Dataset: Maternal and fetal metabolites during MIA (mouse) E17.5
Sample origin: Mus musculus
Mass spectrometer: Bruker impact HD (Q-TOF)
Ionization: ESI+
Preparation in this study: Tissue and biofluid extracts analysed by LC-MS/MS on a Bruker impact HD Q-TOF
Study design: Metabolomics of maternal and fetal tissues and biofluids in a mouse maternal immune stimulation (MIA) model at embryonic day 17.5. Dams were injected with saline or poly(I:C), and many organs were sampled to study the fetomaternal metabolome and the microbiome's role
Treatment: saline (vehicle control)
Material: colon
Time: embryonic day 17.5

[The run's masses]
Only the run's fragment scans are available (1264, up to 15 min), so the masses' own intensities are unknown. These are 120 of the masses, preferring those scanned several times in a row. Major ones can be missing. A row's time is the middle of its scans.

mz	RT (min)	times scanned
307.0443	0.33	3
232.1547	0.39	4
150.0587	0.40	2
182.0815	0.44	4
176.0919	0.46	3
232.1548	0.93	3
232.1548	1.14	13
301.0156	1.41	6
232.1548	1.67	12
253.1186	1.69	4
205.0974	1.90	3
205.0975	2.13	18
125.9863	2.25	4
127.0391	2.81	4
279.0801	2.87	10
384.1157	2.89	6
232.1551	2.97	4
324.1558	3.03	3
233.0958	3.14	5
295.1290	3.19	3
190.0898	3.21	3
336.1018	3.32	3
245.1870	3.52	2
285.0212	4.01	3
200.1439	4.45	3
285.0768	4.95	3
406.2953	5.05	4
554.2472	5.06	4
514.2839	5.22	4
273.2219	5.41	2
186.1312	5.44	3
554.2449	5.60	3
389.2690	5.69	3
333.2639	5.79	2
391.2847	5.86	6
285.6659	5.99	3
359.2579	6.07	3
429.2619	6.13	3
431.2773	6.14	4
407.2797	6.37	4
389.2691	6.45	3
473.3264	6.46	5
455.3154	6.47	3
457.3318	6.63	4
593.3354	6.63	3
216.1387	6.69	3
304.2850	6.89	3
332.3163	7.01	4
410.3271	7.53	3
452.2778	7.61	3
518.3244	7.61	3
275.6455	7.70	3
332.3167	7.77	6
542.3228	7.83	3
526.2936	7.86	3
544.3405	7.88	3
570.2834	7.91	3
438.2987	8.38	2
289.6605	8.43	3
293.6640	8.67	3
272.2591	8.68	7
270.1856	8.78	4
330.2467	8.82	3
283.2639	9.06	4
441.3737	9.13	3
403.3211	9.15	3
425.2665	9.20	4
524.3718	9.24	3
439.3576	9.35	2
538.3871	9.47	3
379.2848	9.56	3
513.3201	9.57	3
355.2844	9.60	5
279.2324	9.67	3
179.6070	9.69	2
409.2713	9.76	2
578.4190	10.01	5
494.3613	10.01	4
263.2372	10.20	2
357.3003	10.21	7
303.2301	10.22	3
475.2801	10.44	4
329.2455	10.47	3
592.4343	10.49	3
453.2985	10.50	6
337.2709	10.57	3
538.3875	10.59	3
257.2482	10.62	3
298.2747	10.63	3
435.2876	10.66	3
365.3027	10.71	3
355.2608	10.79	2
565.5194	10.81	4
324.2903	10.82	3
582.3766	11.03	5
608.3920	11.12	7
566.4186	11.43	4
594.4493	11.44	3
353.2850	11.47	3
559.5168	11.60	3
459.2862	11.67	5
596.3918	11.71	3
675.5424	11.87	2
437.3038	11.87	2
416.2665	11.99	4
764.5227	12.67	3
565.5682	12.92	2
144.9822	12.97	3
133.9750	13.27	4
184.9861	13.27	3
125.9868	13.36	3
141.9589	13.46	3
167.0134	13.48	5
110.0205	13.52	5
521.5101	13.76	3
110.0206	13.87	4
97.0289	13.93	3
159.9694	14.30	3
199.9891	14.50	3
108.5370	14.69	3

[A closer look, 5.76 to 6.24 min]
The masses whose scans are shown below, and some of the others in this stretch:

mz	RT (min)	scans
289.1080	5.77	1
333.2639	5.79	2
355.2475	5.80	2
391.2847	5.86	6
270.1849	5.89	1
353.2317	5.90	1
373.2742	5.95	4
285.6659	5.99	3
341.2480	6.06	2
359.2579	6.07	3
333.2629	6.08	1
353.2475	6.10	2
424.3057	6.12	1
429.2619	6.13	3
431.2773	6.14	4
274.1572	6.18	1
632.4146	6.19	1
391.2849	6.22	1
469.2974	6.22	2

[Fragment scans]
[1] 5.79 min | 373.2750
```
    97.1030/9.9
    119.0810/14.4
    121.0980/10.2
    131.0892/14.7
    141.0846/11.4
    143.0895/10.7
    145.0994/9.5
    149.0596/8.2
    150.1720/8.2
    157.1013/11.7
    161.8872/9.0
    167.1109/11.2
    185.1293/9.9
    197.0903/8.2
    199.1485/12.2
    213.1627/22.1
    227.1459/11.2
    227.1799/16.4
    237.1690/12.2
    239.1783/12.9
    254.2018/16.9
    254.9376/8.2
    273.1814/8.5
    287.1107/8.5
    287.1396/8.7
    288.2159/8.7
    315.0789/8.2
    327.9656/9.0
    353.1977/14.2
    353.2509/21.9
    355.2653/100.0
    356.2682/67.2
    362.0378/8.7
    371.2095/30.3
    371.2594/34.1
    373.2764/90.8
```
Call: Tentative composition C24H37O3+.

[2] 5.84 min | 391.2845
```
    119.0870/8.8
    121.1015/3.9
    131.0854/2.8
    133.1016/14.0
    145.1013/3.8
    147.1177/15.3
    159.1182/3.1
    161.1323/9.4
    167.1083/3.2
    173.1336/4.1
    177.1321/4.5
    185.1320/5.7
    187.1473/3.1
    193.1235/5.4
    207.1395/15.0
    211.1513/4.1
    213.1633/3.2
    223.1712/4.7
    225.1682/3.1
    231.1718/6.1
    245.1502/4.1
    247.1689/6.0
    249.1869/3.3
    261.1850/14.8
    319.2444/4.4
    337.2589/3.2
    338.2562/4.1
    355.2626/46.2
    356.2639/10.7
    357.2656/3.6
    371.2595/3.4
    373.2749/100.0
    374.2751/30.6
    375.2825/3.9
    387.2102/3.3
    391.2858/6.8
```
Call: The ion is C24H39O4+.
Candidates, with the chance of each: 3beta-Hydroxy-11-oxo-5beta-cholan-24-oic Acid, CC(CCC(=O)O)C1CCC2C3CCC4CC(O)CCC4(C)C3C(=O)CC12C as [M+H]+ 0.06; cholic acid, CC(CCC(=O)O)C1CCC2C3C(O)CC4CC(O)CCC4(C)C3CC(O)C12C as [M+H-H2O]+ 0.04; 3a,7k-chenodeoxy-cholic-acid, CC(CCC(=O)O)C1CCC2C3C(=O)CC4CC(O)CCC4(C)C3CCC12C as [M+H]+ 0.04; not listed 0.86
Assigned peaks: 133.1016: C10H13+; 147.1177: C11H15+; 161.1323: C12H17+; 173.1336: C13H17+; 185.1320: C14H17+; 193.1235: C12H17O2+; 207.1395: C13H19O2+; 261.1850: C17H25O2+; 373.2749: C24H37O3+; 391.2858: precursor

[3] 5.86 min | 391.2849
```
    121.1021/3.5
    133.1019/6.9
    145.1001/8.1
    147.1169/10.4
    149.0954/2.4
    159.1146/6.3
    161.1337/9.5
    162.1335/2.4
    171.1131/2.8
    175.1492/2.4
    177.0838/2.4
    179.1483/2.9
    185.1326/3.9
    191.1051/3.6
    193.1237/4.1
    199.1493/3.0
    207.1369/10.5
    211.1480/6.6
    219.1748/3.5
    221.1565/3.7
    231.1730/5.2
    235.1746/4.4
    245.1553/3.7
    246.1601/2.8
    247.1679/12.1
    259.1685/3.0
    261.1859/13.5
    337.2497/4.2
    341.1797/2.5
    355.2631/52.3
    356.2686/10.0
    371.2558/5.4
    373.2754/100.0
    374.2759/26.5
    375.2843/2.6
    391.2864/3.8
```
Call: The ion is C24H39O4+.
Candidates, with the chance of each: 3beta-Hydroxy-11-oxo-5beta-cholan-24-oic Acid, CC(CCC(=O)O)C1CCC2C3CCC4CC(O)CCC4(C)C3C(=O)CC12C as [M+H]+ 0.06; cholic acid, CC(CCC(=O)O)C1CCC2C3C(O)CC4CC(O)CCC4(C)C3CC(O)C12C as [M+H-H2O]+ 0.04; 3a,7k-chenodeoxy-cholic-acid, CC(CCC(=O)O)C1CCC2C3C(=O)CC4CC(O)CCC4(C)C3CCC12C as [M+H]+ 0.04; not listed 0.86
Assigned peaks: 133.1019: C10H13+; 147.1169: C11H15+; 161.1337: C12H17+; 193.1237: C12H17O2+; 211.1480: C16H19+; 261.1859: C17H25O2+; 355.2631: C24H35O2+; 373.2754: C24H37O3+; 391.2864: precursor

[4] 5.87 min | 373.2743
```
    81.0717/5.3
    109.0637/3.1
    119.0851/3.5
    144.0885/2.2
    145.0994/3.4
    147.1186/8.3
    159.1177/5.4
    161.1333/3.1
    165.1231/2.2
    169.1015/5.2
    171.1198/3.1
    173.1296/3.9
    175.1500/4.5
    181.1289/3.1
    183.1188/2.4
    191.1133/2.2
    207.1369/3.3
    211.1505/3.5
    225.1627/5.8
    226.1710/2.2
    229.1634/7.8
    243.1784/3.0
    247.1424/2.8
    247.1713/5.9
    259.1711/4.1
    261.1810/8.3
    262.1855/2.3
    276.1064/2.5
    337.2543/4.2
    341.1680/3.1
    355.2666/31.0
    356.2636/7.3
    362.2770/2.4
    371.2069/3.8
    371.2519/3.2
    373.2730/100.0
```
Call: The ion is C24H37O3+.

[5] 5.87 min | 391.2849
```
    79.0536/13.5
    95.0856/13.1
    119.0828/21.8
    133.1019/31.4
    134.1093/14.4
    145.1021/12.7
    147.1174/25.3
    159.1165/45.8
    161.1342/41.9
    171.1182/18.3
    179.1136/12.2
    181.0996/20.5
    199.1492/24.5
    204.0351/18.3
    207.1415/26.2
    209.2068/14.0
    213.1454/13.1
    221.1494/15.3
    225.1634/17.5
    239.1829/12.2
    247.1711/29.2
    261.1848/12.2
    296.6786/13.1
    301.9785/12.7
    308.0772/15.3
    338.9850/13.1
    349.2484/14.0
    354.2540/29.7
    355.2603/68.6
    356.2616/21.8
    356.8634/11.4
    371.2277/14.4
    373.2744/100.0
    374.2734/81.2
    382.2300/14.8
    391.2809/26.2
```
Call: The ion is C24H39O4+.

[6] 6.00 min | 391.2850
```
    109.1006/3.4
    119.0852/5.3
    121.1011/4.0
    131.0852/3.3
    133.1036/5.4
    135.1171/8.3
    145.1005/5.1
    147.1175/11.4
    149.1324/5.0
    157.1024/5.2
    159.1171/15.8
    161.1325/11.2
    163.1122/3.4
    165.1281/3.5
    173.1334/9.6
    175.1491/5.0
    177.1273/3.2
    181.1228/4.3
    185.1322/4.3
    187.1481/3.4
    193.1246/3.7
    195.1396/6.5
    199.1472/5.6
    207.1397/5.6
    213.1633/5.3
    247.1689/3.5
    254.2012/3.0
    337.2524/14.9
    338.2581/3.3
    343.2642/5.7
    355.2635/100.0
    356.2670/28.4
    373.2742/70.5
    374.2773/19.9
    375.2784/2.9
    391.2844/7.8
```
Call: The ion is C24H39O4+. Likely class: Steroids and steroid derivatives.
Candidates, with the chance of each: 3beta-Hydroxy-11-oxo-5beta-cholan-24-oic Acid, CC(CCC(=O)O)C1CCC2C3CCC4CC(O)CCC4(C)C3C(=O)CC12C as [M+H]+ 0.06; cholic acid, CC(CCC(=O)O)C1CCC2C3C(O)CC4CC(O)CCC4(C)C3CC(O)C12C as [M+H-H2O]+ 0.04; 3a,7k-chenodeoxy-cholic-acid, CC(CCC(=O)O)C1CCC2C3C(=O)CC4CC(O)CCC4(C)C3CCC12C as [M+H]+ 0.04; not listed 0.86
Assigned peaks: 119.0852: C9H11+; 121.1011: C9H13+; 135.1171: C10H15+; 147.1175: C11H15+; 149.1324: C11H17+; 157.1024: C12H13+; 159.1171: C12H15+; 161.1325: C12H17+; 173.1334: C13H17+; 175.1491: C13H19+; 181.1228: C11H17O2+; 185.1322: C14H17+; 337.2524: C24H33O+; 343.2642: C23H35O2+; 355.2635: C24H35O2+; 373.2742: C24H37O3+; 391.2844: precursor

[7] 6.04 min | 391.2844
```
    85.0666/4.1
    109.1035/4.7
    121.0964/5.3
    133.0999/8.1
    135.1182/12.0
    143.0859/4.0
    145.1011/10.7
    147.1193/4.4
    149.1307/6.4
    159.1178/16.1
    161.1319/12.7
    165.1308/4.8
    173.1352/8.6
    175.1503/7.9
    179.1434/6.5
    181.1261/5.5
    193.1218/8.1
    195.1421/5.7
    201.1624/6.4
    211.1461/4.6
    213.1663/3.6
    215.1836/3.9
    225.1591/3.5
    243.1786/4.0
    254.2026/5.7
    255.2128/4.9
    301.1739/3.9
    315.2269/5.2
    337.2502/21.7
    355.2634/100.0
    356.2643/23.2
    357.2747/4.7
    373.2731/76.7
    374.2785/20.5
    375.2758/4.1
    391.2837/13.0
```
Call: The ion is C24H39O4+. This scan alone may not settle the call.

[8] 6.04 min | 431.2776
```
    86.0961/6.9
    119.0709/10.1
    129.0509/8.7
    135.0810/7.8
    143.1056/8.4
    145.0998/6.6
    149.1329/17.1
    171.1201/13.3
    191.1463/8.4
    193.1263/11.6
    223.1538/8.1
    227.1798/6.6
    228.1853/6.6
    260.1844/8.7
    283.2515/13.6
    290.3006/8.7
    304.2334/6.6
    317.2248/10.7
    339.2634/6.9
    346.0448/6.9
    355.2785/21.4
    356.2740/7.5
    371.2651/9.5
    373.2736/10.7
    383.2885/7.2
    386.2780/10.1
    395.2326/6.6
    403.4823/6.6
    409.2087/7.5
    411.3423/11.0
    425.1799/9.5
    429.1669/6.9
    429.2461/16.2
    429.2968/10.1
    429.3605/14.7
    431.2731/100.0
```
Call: Fragments with one fitting formula: 149.1329 C11H17+, 135.0810 C9H11O+, 119.0709 C5H11O3+. No confident formula. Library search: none.

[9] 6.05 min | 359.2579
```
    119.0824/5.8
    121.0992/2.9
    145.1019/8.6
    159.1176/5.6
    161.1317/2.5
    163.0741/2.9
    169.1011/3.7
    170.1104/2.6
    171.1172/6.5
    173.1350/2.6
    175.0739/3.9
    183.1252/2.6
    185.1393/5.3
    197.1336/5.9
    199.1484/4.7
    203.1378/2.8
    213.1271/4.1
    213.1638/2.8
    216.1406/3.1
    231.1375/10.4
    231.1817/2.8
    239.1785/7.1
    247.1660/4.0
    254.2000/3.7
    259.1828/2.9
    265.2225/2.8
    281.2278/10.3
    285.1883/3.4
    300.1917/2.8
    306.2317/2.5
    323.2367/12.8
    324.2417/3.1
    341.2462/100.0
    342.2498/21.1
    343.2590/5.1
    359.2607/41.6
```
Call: The ion is C23H35O3+. This scan alone may not settle the call.

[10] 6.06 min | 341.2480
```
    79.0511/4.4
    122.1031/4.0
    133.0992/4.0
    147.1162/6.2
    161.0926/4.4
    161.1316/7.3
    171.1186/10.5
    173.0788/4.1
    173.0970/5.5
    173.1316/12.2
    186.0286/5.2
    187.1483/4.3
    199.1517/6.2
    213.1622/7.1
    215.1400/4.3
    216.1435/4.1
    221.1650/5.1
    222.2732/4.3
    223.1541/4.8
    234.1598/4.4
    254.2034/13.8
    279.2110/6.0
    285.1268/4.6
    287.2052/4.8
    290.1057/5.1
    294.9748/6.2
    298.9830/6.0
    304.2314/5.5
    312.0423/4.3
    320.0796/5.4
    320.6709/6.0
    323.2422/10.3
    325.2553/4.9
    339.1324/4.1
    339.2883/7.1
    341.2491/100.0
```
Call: The ion is C23H33O2+.

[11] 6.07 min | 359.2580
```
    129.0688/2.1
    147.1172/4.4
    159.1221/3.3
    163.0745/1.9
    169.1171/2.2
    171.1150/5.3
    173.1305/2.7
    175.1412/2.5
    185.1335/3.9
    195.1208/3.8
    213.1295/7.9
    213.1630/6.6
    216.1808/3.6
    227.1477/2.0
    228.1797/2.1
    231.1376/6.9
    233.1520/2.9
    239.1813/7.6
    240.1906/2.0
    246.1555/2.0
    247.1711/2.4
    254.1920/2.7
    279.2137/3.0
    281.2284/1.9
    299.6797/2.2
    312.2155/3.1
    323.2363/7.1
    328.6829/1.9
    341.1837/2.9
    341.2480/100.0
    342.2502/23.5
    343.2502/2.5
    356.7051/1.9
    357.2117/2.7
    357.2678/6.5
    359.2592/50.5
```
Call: Ion C23H35O3+, likely [M+H]+ of C23H34O3; structure open.
Assigned peaks: 147.1172: C11H15+; 231.1376: C15H19O2+; 341.2480: C23H33O2+; 359.2592: precursor

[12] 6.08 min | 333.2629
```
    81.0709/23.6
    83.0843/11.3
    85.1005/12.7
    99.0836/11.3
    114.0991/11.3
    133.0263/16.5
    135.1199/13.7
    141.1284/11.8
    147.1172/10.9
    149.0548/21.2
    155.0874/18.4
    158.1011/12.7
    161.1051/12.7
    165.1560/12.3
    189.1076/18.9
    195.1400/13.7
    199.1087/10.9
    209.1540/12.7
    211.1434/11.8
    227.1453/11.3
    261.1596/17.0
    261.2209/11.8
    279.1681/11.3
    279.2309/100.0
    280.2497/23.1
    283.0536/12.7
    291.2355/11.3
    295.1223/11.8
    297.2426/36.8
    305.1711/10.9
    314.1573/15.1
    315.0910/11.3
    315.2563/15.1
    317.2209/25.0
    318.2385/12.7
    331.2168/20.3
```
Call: Mass differences fit 2 H2O to 297.2426, 3 H2O to 279.2309. Fragments with one fitting formula: 147.1172 C11H15+. No confident formula. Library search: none.

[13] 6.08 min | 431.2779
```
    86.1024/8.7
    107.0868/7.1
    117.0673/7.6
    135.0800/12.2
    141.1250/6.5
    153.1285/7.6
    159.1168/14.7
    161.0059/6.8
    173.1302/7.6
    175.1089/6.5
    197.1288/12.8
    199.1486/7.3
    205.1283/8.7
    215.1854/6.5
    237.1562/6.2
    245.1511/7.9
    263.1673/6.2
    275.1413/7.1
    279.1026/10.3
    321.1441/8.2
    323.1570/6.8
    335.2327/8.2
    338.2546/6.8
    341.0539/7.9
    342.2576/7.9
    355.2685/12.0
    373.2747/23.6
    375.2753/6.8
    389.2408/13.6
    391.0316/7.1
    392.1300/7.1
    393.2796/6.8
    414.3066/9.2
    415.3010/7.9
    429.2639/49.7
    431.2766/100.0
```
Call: Tentative composition C24H40NaO5+.

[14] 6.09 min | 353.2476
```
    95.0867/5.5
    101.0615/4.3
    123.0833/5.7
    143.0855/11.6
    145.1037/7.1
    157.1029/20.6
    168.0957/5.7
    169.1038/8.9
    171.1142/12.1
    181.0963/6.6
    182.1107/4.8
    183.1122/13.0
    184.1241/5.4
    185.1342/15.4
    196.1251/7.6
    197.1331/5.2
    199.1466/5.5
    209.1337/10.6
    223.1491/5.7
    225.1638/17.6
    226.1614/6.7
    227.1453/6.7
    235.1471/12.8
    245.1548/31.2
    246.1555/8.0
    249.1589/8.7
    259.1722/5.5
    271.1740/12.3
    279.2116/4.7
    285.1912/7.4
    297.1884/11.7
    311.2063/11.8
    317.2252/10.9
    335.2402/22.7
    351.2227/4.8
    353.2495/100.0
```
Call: The ion is C24H33O2+.

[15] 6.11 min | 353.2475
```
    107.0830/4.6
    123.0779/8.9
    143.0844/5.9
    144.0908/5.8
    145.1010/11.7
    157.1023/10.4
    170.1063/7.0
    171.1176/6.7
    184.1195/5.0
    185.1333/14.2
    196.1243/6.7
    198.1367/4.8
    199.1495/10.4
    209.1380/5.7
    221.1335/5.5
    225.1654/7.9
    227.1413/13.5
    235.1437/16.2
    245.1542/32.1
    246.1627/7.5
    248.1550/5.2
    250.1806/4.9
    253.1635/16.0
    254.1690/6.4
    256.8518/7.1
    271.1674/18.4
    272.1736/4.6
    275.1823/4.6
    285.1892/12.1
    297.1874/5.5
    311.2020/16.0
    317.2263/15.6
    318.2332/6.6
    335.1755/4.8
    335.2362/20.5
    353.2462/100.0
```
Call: Mass differences fit 2 H2O to 317.2263, C3H6 to 311.2020. Fragments with one fitting formula: 171.1176 C13H15+, 145.1010 C11H13+. No confident formula. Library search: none.

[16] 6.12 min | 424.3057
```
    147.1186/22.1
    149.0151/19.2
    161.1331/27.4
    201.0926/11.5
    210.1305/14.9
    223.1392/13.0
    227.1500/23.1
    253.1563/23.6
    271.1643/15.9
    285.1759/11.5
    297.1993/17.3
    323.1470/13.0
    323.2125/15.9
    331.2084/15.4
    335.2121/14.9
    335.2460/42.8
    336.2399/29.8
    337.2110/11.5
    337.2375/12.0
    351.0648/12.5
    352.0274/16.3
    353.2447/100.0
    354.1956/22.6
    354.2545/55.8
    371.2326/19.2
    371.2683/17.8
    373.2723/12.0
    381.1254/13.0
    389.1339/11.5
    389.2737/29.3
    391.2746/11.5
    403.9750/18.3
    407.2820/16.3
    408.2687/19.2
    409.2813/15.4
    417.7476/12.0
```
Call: Tentative composition C24H42NO5+. Some main peaks are unassigned, so the spectrum may be mixed.

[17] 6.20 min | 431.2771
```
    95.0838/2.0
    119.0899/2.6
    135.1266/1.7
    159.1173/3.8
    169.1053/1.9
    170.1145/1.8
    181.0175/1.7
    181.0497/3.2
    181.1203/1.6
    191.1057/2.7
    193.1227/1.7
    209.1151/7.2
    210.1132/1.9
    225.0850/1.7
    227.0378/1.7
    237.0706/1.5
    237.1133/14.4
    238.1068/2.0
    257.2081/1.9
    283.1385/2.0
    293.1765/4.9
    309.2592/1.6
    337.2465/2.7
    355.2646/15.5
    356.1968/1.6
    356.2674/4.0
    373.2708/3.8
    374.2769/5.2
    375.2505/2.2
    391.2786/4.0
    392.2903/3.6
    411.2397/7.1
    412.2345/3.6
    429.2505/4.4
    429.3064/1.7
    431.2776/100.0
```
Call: The ion is C24H40NaO5+.
Assigned peaks: 159.1173: C12H15+; 181.0497: C9H9O4+; 181.1203: C9H18NaO2+; 191.1057: C10H16NaO2+; 193.1227: C12H17O2+; 209.1151: C10H18NaO3+; 237.1133: C13H17O4+; 293.1765: C17H25O4+; 309.2592: C23H33+; 355.2646: C24H35O2+; 375.2505: C21H36NaO4+; 431.2776: precursor

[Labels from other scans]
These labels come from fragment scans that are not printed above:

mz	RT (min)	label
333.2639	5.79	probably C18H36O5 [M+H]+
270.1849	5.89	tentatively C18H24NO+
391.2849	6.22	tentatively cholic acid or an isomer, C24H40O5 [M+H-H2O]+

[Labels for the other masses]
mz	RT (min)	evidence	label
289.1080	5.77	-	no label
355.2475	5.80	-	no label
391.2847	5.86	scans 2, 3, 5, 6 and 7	C24H39O4+
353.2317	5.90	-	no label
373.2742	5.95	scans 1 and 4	tentatively C24H37O3+
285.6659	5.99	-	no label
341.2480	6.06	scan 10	probably C23H33O2+
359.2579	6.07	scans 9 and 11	probably C23H34O3 [M+H]+
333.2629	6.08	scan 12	no label
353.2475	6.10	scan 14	probably C24H33O2+
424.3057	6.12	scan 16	tentatively C24H42NO5+ (the spectrum may be mixed)
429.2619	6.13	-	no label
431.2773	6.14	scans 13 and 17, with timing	probably [M+Na]+ of the molecule that gives 391.2849 (tentatively cholic acid or an isomer)
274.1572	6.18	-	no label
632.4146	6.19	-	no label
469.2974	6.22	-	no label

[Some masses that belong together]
- At 6.22 min, 2 masses probably come from one molecule, tentatively cholic acid or an isomer (C24H40O5): 391.2849 [M+H-H2O]+ and 431.2773 [M+Na]+.